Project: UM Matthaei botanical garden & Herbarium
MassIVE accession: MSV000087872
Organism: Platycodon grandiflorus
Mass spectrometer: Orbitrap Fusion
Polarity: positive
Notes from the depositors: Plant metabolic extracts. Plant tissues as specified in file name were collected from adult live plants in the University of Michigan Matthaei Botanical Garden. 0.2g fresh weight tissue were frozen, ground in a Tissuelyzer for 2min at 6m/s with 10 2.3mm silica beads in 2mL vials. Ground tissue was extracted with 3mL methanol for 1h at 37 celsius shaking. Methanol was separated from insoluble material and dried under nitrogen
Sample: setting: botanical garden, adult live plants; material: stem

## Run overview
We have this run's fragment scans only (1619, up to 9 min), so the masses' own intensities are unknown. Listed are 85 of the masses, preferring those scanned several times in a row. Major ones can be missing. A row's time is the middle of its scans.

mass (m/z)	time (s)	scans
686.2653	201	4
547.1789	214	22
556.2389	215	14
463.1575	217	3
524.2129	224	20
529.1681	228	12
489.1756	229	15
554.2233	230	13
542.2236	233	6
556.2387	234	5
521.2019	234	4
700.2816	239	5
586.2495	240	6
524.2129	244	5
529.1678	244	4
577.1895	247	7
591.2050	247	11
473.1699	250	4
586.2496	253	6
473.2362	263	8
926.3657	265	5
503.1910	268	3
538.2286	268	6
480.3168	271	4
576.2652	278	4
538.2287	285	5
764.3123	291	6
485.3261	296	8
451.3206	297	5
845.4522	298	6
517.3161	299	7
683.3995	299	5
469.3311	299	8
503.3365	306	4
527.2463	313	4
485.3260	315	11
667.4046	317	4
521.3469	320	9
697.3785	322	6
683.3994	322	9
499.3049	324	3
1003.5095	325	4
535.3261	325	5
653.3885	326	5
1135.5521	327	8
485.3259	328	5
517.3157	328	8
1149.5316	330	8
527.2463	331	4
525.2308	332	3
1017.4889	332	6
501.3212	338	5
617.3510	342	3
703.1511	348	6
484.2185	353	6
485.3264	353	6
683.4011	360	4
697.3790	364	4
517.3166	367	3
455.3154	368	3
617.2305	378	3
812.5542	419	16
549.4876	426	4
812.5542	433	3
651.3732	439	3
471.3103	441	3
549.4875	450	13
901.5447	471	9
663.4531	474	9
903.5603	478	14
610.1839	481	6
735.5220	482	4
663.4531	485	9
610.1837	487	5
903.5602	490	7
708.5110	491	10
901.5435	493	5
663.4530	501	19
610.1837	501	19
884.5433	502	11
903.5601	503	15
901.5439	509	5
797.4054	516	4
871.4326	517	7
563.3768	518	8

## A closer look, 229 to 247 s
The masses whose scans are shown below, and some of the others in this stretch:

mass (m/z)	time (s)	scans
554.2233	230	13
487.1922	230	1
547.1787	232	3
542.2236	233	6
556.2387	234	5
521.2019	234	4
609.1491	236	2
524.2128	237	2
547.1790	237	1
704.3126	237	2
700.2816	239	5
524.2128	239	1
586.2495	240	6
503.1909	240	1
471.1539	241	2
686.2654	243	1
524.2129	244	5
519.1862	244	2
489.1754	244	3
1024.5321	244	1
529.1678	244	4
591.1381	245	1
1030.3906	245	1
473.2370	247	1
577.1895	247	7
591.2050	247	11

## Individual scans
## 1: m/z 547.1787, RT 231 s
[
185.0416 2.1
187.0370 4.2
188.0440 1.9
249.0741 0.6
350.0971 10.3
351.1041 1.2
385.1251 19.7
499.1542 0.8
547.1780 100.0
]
Tentatively COc1cc(C(O)C(CO)Oc2ccc(C=CCO)cc2OC2OC(CO)C(O)C(O)C2O)ccc1O or a related isomer (C25H32O12, [M+Na]+).
Chance of each structure for C25H32O12 [M+Na]+:
- COc1cc(C(O)C(CO)Oc2ccc(C=CCO)cc2OC2OC(CO)C(O)C(O)C2O)ccc1O, p=0.16
- COc1cc(C(O)C(O)COc2ccc(C=COC3OC(CO)C(O)C(O)C3O)cc2OC)ccc1O, p=0.09
- none of these, p=0.75
Peak assignments:
- 547.1780 = precursor
- 385.1251 = C19H22NaO7+
- 351.1041 = C15H20NaO8+
- 350.0971 = C15H19NaO8+•
- 187.0370 = C9H8NaO3+
- 185.0416 = C6H10NaO5+

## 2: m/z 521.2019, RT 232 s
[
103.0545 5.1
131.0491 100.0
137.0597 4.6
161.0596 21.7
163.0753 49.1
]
The ion is C26H33O11+.
Peak assignments:
- 163.0753 = C10H11O2+
- 161.0596 = C10H9O2+
- 137.0597 = C8H9O2+
- 131.0491 = C9H7O+
- 103.0545 = C8H7+

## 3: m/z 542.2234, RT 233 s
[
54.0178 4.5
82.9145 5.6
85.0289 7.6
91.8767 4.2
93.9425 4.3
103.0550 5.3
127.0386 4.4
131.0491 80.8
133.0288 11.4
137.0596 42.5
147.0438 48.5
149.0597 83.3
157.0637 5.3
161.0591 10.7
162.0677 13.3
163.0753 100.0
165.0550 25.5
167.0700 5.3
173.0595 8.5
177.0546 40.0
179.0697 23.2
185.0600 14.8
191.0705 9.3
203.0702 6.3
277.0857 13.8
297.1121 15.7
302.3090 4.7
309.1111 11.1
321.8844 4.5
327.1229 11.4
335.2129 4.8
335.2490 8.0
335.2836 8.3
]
Elutes with scan 1, and together they fit one molecule, C25H32O12, as [M+Na]+ there and [M+NH4]+ here. The ion is then C25H36NO12+.
Chance of each structure for C25H32O12 [M+NH4]+:
- COc1cc(C(OC2OC(CO)C(O)C(O)C2O)C(CO)Oc2ccc(C=CCO)cc2O)ccc1O, p=0.12
- none of these, p=0.88
Peak assignments:
- 297.1121 = C18H17O4+
- 277.0857 = C18H13O3+
- 203.0702 = C12H11O3+
- 191.0705 = C11H11O3+
- 185.0600 = C12H9O2+
- 179.0697 = C10H11O3+
- 177.0546 = C10H9O3+
- 173.0595 = C11H9O2+
- 167.0700 = C9H11O3+
- 165.0550 = C9H9O3+
- 163.0753 = C10H11O2+
- 162.0677 = C10H10O2+•
- 161.0591 = C10H9O2+
- 157.0637 = C11H9O+
- 149.0597 = C9H9O2+
- 147.0438 = C9H7O2+
- 137.0596 = C8H9O2+
- 133.0288 = C8H5O2+
- 131.0491 = C9H7O+
- 127.0386 = C6H7O3+
- 103.0550 = C8H7+
- 85.0289 = C4H5O2+

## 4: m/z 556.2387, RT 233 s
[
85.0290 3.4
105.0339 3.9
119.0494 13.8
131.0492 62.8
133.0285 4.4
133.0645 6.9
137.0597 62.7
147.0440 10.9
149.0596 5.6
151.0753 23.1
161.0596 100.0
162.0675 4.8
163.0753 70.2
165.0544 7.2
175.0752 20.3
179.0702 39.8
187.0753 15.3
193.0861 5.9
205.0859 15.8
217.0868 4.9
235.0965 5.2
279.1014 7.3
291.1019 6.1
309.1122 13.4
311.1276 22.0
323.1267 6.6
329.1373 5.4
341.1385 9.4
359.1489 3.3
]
Tentatively COc1cc(C(OC2OC(CO)C(O)C(O)C2O)C(CO)Oc2ccc(C=CCO)cc2OC)ccc1O or a related isomer (C26H34O12, [M+NH4]+).
Peak assignments:
- 329.1373 = C19H21O5+
- 291.1019 = C19H15O3+
- 279.1014 = C18H15O3+
- 235.0965 = C13H15O4+
- 217.0868 = C13H13O3+
- 205.0859 = C12H13O3+
- 193.0861 = C11H13O3+
- 187.0753 = C12H11O2+
- 179.0702 = C10H11O3+
- 175.0752 = C11H11O2+
- 165.0544 = C9H9O3+
- 163.0753 = C10H11O2+
- 161.0596 = C10H9O2+
- 151.0753 = C9H11O2+
- 149.0596 = C9H9O2+
- 147.0440 = C9H7O2+
- 137.0597 = C8H9O2+
- 133.0645 = C9H9O+
- 133.0285 = C8H5O2+
- 131.0492 = C9H7O+
- 119.0494 = C8H7O+

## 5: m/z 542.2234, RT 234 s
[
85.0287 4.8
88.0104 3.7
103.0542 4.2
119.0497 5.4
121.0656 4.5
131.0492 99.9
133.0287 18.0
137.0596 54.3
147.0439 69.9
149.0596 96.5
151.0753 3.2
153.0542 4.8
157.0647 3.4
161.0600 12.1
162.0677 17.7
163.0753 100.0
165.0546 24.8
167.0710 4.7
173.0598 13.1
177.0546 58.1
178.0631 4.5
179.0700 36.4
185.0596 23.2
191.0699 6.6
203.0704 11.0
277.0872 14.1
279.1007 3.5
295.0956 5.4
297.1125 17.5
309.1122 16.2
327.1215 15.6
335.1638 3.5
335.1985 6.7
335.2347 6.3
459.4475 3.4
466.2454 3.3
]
Elutes with scan 1, and together they fit one molecule, C25H32O12, as [M+Na]+ there and [M+NH4]+ here. The ion is then C25H36NO12+.
Chance of each structure for C25H32O12 [M+NH4]+:
- COc1cc(C(OC2OC(CO)C(O)C(O)C2O)C(CO)Oc2ccc(C=CCO)cc2O)ccc1O, p=0.12
- none of these, p=0.88
Peak assignments:
- 297.1125 = C18H17O4+
- 295.0956 = C18H15O4+
- 277.0872 = C18H13O3+
- 203.0704 = C12H11O3+
- 191.0699 = C11H11O3+
- 185.0596 = C12H9O2+
- 179.0700 = C10H11O3+
- 177.0546 = C10H9O3+
- 173.0598 = C11H9O2+
- 167.0710 = C9H11O3+
- 165.0546 = C9H9O3+
- 163.0753 = C10H11O2+
- 162.0677 = C10H10O2+•
- 161.0600 = C10H9O2+
- 153.0542 = C8H9O3+
- 149.0596 = C9H9O2+
- 147.0439 = C9H7O2+
- 137.0596 = C8H9O2+
- 133.0287 = C8H5O2+
- 131.0492 = C9H7O+
- 121.0656 = C8H9O+
- 119.0497 = C8H7O+
- 103.0542 = C8H7+
- 85.0287 = C4H5O2+

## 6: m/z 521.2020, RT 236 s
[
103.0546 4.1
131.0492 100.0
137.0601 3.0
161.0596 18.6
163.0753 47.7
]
Appears at about the same time as scan 4, and together they fit one molecule, C26H34O12, as [M+NH4]+ there and [M+H-H2O]+ here. The ion is then C26H33O11+.
Peak assignments:
- 163.0753 = C10H11O2+
- 161.0596 = C10H9O2+
- 131.0492 = C9H7O+
- 103.0546 = C8H7+

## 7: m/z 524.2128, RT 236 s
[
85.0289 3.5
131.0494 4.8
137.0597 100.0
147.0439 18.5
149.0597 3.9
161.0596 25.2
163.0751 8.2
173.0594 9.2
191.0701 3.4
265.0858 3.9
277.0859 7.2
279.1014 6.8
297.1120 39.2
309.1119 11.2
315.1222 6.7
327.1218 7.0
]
Likely formula C25H30O11 ([M+NH4]+, ion C25H34NO11+).
Chance of each structure for C25H30O11 [M+NH4]+:
- COc1cc(C2Oc3c(OC4OC(CO)C(O)C(O)C4O)cc(C=CCO)cc3C2CO)ccc1O, p=0.06
- COc1cc(C2Oc3cc(C=CCO)ccc3OC2CO)ccc1OC1OC(CO)C(O)C(O)C1O (in silico), p=0.04
- none of these, p=0.90
Peak assignments:
- 327.1218 = C19H19O5+
- 315.1222 = C18H19O5+
- 297.1120 = C18H17O4+
- 279.1014 = C18H15O3+
- 277.0859 = C18H13O3+
- 173.0594 = C11H9O2+
- 163.0751 = C10H11O2+
- 161.0596 = C10H9O2+
- 147.0439 = C9H7O2+
- 137.0597 = C8H9O2+
- 131.0494 = C9H7O+

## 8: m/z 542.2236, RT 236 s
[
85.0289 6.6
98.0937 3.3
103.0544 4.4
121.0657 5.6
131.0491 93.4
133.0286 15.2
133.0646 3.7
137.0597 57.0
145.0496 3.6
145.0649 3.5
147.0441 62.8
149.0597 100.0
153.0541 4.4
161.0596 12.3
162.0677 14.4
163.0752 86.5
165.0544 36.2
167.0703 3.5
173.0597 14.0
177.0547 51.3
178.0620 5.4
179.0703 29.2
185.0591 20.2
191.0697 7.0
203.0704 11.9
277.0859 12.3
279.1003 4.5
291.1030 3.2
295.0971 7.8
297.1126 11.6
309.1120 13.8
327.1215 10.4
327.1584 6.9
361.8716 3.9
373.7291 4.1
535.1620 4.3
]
Comes out with scan 1, and together they fit one molecule, C25H32O12, as [M+Na]+ there and [M+NH4]+ here. That would make the ion C25H36NO12+.
Chance of each structure for C25H32O12 [M+NH4]+:
- COc1cc(C(OC2OC(CO)C(O)C(O)C2O)C(CO)Oc2ccc(C=CCO)cc2O)ccc1O, p=0.12
- none of these, p=0.88
Peak assignments:
- 327.1584 = C20H23O4+
- 297.1126 = C18H17O4+
- 295.0971 = C18H15O4+
- 279.1003 = C18H15O3+
- 277.0859 = C18H13O3+
- 203.0704 = C12H11O3+
- 191.0697 = C11H11O3+
- 185.0591 = C12H9O2+
- 179.0703 = C10H11O3+
- 177.0547 = C10H9O3+
- 173.0597 = C11H9O2+
- 165.0544 = C9H9O3+
- 163.0752 = C10H11O2+
- 162.0677 = C10H10O2+•
- 161.0596 = C10H9O2+
- 153.0541 = C8H9O3+
- 149.0597 = C9H9O2+
- 147.0441 = C9H7O2+
- 137.0597 = C8H9O2+
- 133.0286 = C8H5O2+
- 131.0491 = C9H7O+
- 103.0544 = C8H7+
- 85.0289 = C4H5O2+

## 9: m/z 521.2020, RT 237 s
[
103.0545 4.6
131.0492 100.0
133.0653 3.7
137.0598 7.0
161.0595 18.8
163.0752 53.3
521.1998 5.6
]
Appears at about the same time as scan 4, and together they fit one molecule, C26H34O12, as [M+NH4]+ there and [M+H-H2O]+ here. So this ion is probably C26H33O11+.
Peak assignments:
- 521.1998 = precursor
- 163.0752 = C10H11O2+
- 161.0595 = C10H9O2+
- 137.0598 = C8H9O2+
- 131.0492 = C9H7O+
- 103.0545 = C8H7+

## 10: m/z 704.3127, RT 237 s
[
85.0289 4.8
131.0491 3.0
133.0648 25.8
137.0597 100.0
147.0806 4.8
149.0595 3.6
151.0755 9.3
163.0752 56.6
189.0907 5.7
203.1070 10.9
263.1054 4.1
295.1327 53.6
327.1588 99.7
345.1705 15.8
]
Likely formula C32H46O16 ([M+NH4]+, ion C32H50NO16+). Class: Lignan glycosides.
Peak assignments:
- 345.1705 = C20H25O5+
- 327.1588 = C20H23O4+
- 295.1327 = C19H19O3+
- 263.1054 = C18H15O2+
- 203.1070 = C13H15O2+
- 189.0907 = C12H13O2+
- 163.0752 = C10H11O2+
- 151.0755 = C9H11O2+
- 147.0806 = C10H11O+
- 137.0597 = C8H9O2+
- 133.0648 = C9H9O+
- 85.0289 = C4H5O2+

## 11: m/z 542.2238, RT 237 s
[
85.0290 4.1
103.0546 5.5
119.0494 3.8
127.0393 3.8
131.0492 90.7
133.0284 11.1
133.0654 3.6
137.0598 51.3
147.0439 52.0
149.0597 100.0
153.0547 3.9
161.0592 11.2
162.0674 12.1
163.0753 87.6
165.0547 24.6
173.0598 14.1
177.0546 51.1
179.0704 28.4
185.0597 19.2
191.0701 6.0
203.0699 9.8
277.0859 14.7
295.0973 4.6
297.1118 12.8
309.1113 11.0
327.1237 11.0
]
Elutes with scan 1, and the two masses fit one molecule, C25H32O12, as [M+Na]+ there and [M+NH4]+ here. The ion is then C25H36NO12+.
Chance of each structure for C25H32O12 [M+NH4]+:
- COc1cc(C(OC2OC(CO)C(O)C(O)C2O)C(CO)Oc2ccc(C=CCO)cc2O)ccc1O, p=0.12
- none of these, p=0.88
Peak assignments:
- 297.1118 = C18H17O4+
- 295.0973 = C18H15O4+
- 277.0859 = C18H13O3+
- 203.0699 = C12H11O3+
- 191.0701 = C11H11O3+
- 185.0597 = C12H9O2+
- 179.0704 = C10H11O3+
- 177.0546 = C10H9O3+
- 173.0598 = C11H9O2+
- 165.0547 = C9H9O3+
- 163.0753 = C10H11O2+
- 162.0674 = C10H10O2+•
- 161.0592 = C10H9O2+
- 149.0597 = C9H9O2+
- 147.0439 = C9H7O2+
- 137.0598 = C8H9O2+
- 133.0284 = C8H5O2+
- 131.0492 = C9H7O+
- 103.0546 = C8H7+
- 85.0290 = C4H5O2+

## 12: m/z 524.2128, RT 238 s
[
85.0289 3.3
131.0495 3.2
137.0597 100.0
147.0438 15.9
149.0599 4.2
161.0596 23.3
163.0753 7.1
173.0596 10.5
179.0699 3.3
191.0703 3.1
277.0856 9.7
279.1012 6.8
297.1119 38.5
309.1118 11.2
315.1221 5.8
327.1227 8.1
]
Likely formula C25H30O11 ([M+NH4]+, ion C25H34NO11+).
Chance of each structure for C25H30O11 [M+NH4]+:
- COc1cc(C2Oc3c(OC4OC(CO)C(O)C(O)C4O)cc(C=CCO)cc3C2CO)ccc1O, p=0.06
- COc1cc(C2Oc3cc(C=CCO)ccc3OC2CO)ccc1OC1OC(CO)C(O)C(O)C1O (in silico), p=0.04
- none of these, p=0.90
Peak assignments:
- 327.1227 = C19H19O5+
- 315.1221 = C18H19O5+
- 297.1119 = C18H17O4+
- 279.1012 = C18H15O3+
- 277.0856 = C18H13O3+
- 173.0596 = C11H9O2+
- 163.0753 = C10H11O2+
- 161.0596 = C10H9O2+
- 149.0599 = C9H9O2+
- 147.0438 = C9H7O2+
- 137.0597 = C8H9O2+

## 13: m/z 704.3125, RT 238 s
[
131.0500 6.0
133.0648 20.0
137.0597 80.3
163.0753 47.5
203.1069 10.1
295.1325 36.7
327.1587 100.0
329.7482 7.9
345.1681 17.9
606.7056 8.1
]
Likely formula C32H46O16 ([M+NH4]+, ion C32H50NO16+). Class: Lignan glycosides.
Peak assignments:
- 345.1681 = C20H25O5+
- 327.1587 = C20H23O4+
- 295.1325 = C19H19O3+
- 203.1069 = C13H15O2+
- 163.0753 = C10H11O2+
- 137.0597 = C8H9O2+
- 133.0648 = C9H9O+
- 131.0500 = C9H7O+

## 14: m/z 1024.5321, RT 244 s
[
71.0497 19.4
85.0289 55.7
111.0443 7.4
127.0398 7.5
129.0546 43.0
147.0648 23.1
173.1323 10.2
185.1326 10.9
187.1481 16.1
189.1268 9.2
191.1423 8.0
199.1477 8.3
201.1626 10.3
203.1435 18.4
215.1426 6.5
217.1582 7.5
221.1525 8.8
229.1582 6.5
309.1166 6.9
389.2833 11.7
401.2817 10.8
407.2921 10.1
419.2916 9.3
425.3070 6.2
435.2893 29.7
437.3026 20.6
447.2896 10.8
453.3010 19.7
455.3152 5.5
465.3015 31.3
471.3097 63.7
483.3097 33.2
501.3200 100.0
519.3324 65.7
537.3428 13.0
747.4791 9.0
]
Likely formula C48H78O22 ([M+NH4]+, ion C48H82NO22+).
Peak assignments:
- 747.4791 = C46H67O8+
- 519.3324 = C30H47O7+
- 501.3200 = C30H45O6+
- 483.3097 = C30H43O5+
- 471.3097 = C29H43O5+
- 465.3015 = C30H41O4+
- 455.3152 = C29H43O4+
- 453.3010 = C29H41O4+
- 447.2896 = C30H39O3+
- 437.3026 = C29H41O3+
- 435.2893 = C29H39O3+
- 407.2921 = C28H39O2+
- 401.2817 = C29H37O+
- 389.2833 = C28H37O+
- 309.1166 = C12H21O9+
- 229.1582 = C16H21O+
- 221.1525 = C14H21O2+
- 217.1582 = C15H21O+
- 215.1426 = C15H19O+
- 203.1435 = C14H19O+
- 199.1477 = C15H19+
- 191.1423 = C13H19O+
- 189.1268 = C13H17O+
- 187.1481 = C14H19+
- 185.1326 = C14H17+
- 173.1323 = C13H17+
- 147.0648 = C6H11O4+
- 129.0546 = C6H9O3+
- 127.0398 = C6H7O3+
- 111.0443 = C6H7O2+
- 85.0289 = C4H5O2+
- 71.0497 = C4H7O+

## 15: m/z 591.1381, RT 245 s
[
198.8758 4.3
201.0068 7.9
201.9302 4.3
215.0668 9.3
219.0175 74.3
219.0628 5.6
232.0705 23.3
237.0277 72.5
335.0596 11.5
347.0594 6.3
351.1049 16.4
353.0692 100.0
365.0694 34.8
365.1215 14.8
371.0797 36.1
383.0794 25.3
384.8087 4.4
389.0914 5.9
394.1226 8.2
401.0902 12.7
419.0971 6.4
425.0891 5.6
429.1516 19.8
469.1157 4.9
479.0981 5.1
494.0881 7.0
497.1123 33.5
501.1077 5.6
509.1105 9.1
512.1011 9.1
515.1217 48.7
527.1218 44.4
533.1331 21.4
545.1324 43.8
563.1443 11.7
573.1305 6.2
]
Precursor loses CO to 563.1443, CH2O2 to 545.1324, CH2O2 + H2O to 527.1218. Candidate ion formulas, none certain: C24H33O13P2+, score 0.45. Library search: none.

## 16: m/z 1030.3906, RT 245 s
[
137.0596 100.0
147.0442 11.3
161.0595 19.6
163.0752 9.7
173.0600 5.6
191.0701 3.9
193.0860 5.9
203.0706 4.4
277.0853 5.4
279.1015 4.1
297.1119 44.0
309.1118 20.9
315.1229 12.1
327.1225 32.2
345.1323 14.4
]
Likely formula C25H30O11 ([2M+NH4]+, ion C50H64NO22+). This ion alone may not settle the call.
Peak assignments:
- 345.1323 = C19H21O6+
- 327.1225 = C19H19O5+
- 315.1229 = C18H19O5+
- 309.1118 = C19H17O4+
- 297.1119 = C18H17O4+
- 279.1015 = C18H15O3+
- 277.0853 = C18H13O3+
- 203.0706 = C12H11O3+
- 193.0860 = C11H13O3+
- 173.0600 = C11H9O2+
- 163.0752 = C10H11O2+
- 161.0595 = C10H9O2+
- 147.0442 = C9H7O2+
- 137.0596 = C8H9O2+

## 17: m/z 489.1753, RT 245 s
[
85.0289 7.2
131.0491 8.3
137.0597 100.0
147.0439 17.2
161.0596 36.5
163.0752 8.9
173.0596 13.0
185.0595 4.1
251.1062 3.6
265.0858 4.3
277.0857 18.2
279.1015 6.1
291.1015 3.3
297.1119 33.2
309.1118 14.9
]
Comes out with scan 16, and together they fit one molecule, C25H30O11, as [2M+NH4]+ there and [M+H-H2O]+ here. The ion is then C25H29O10+.
Peak assignments:
- 309.1118 = C19H17O4+
- 297.1119 = C18H17O4+
- 291.1015 = C19H15O3+
- 279.1015 = C18H15O3+
- 277.0857 = C18H13O3+
- 265.0858 = C17H13O3+
- 251.1062 = C17H15O2+
- 185.0595 = C12H9O2+
- 173.0596 = C11H9O2+
- 161.0596 = C10H9O2+
- 147.0439 = C9H7O2+
- 137.0597 = C8H9O2+
- 131.0491 = C9H7O+
- 85.0289 = C4H5O2+

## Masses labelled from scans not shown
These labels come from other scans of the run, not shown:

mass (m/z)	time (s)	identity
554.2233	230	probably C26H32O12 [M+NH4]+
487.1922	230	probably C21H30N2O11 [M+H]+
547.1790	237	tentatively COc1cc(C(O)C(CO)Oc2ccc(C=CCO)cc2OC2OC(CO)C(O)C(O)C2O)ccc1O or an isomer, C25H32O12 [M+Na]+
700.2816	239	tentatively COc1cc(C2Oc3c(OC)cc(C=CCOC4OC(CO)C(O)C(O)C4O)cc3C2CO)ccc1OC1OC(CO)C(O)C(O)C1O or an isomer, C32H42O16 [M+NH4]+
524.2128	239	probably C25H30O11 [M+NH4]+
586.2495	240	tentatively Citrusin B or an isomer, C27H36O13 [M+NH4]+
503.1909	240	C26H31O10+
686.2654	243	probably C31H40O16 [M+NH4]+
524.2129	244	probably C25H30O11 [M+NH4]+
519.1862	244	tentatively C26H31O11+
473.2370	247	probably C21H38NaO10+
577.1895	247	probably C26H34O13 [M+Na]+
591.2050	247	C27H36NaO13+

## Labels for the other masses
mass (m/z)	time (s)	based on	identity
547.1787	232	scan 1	tentatively COc1cc(C(O)C(CO)Oc2ccc(C=CCO)cc2OC2OC(CO)C(O)C(O)C2O)ccc1O or an isomer, C25H32O12 [M+Na]+
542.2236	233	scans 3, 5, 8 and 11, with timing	probably [M+NH4]+ of the molecule that gives 547.1787 (C25H32O12)
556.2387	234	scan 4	tentatively COc1cc(C(OC2OC(CO)C(O)C(O)C2O)C(CO)Oc2ccc(C=CCO)cc2OC)ccc1O or an isomer, C26H34O12 [M+NH4]+
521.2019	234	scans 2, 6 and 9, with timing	probably [M+H-H2O]+ of the molecule that gives 556.2387 (C26H34O12)
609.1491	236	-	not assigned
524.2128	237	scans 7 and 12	probably C25H30O11 [M+NH4]+
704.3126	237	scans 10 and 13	probably C32H46O16 [M+NH4]+
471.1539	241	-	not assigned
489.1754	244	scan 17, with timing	probably [M+H-H2O]+ of the molecule that gives 524.2128 (C25H30O11)
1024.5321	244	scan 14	probably C48H78O22 [M+NH4]+
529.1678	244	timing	probably [M+Na]+ of the molecule that gives 524.2129 (C25H30O11)
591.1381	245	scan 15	not assigned
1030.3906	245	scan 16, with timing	probably [2M+NH4]+ of the molecule that gives 524.2129 (C25H30O11)

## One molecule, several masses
- At 232 s, 2 masses probably come from one molecule, tentatively COc1cc(C(O)C(CO)Oc2ccc(C=CCO)cc2OC2OC(CO)C(O)C(O)C2O)ccc1O or an isomer (C25H32O12): 547.1787 [M+Na]+ and 542.2236 [M+NH4]+.
- At 234 s, 2 masses probably come from one molecule, tentatively COc1cc(C(OC2OC(CO)C(O)C(O)C2O)C(CO)Oc2ccc(C=CCO)cc2OC)ccc1O or an isomer (C26H34O12): 556.2387 [M+NH4]+ and 521.2019 [M+H-H2O]+.
- At 239 s, 2 masses probably come from one molecule, C25H30O11: 524.2128 [M+NH4]+ and 489.1754 [M+H-H2O]+.
- At 244 s, 3 masses probably come from one molecule, C25H30O11: 524.2129 [M+NH4]+, 529.1678 [M+Na]+ and 1030.3906 [2M+NH4]+.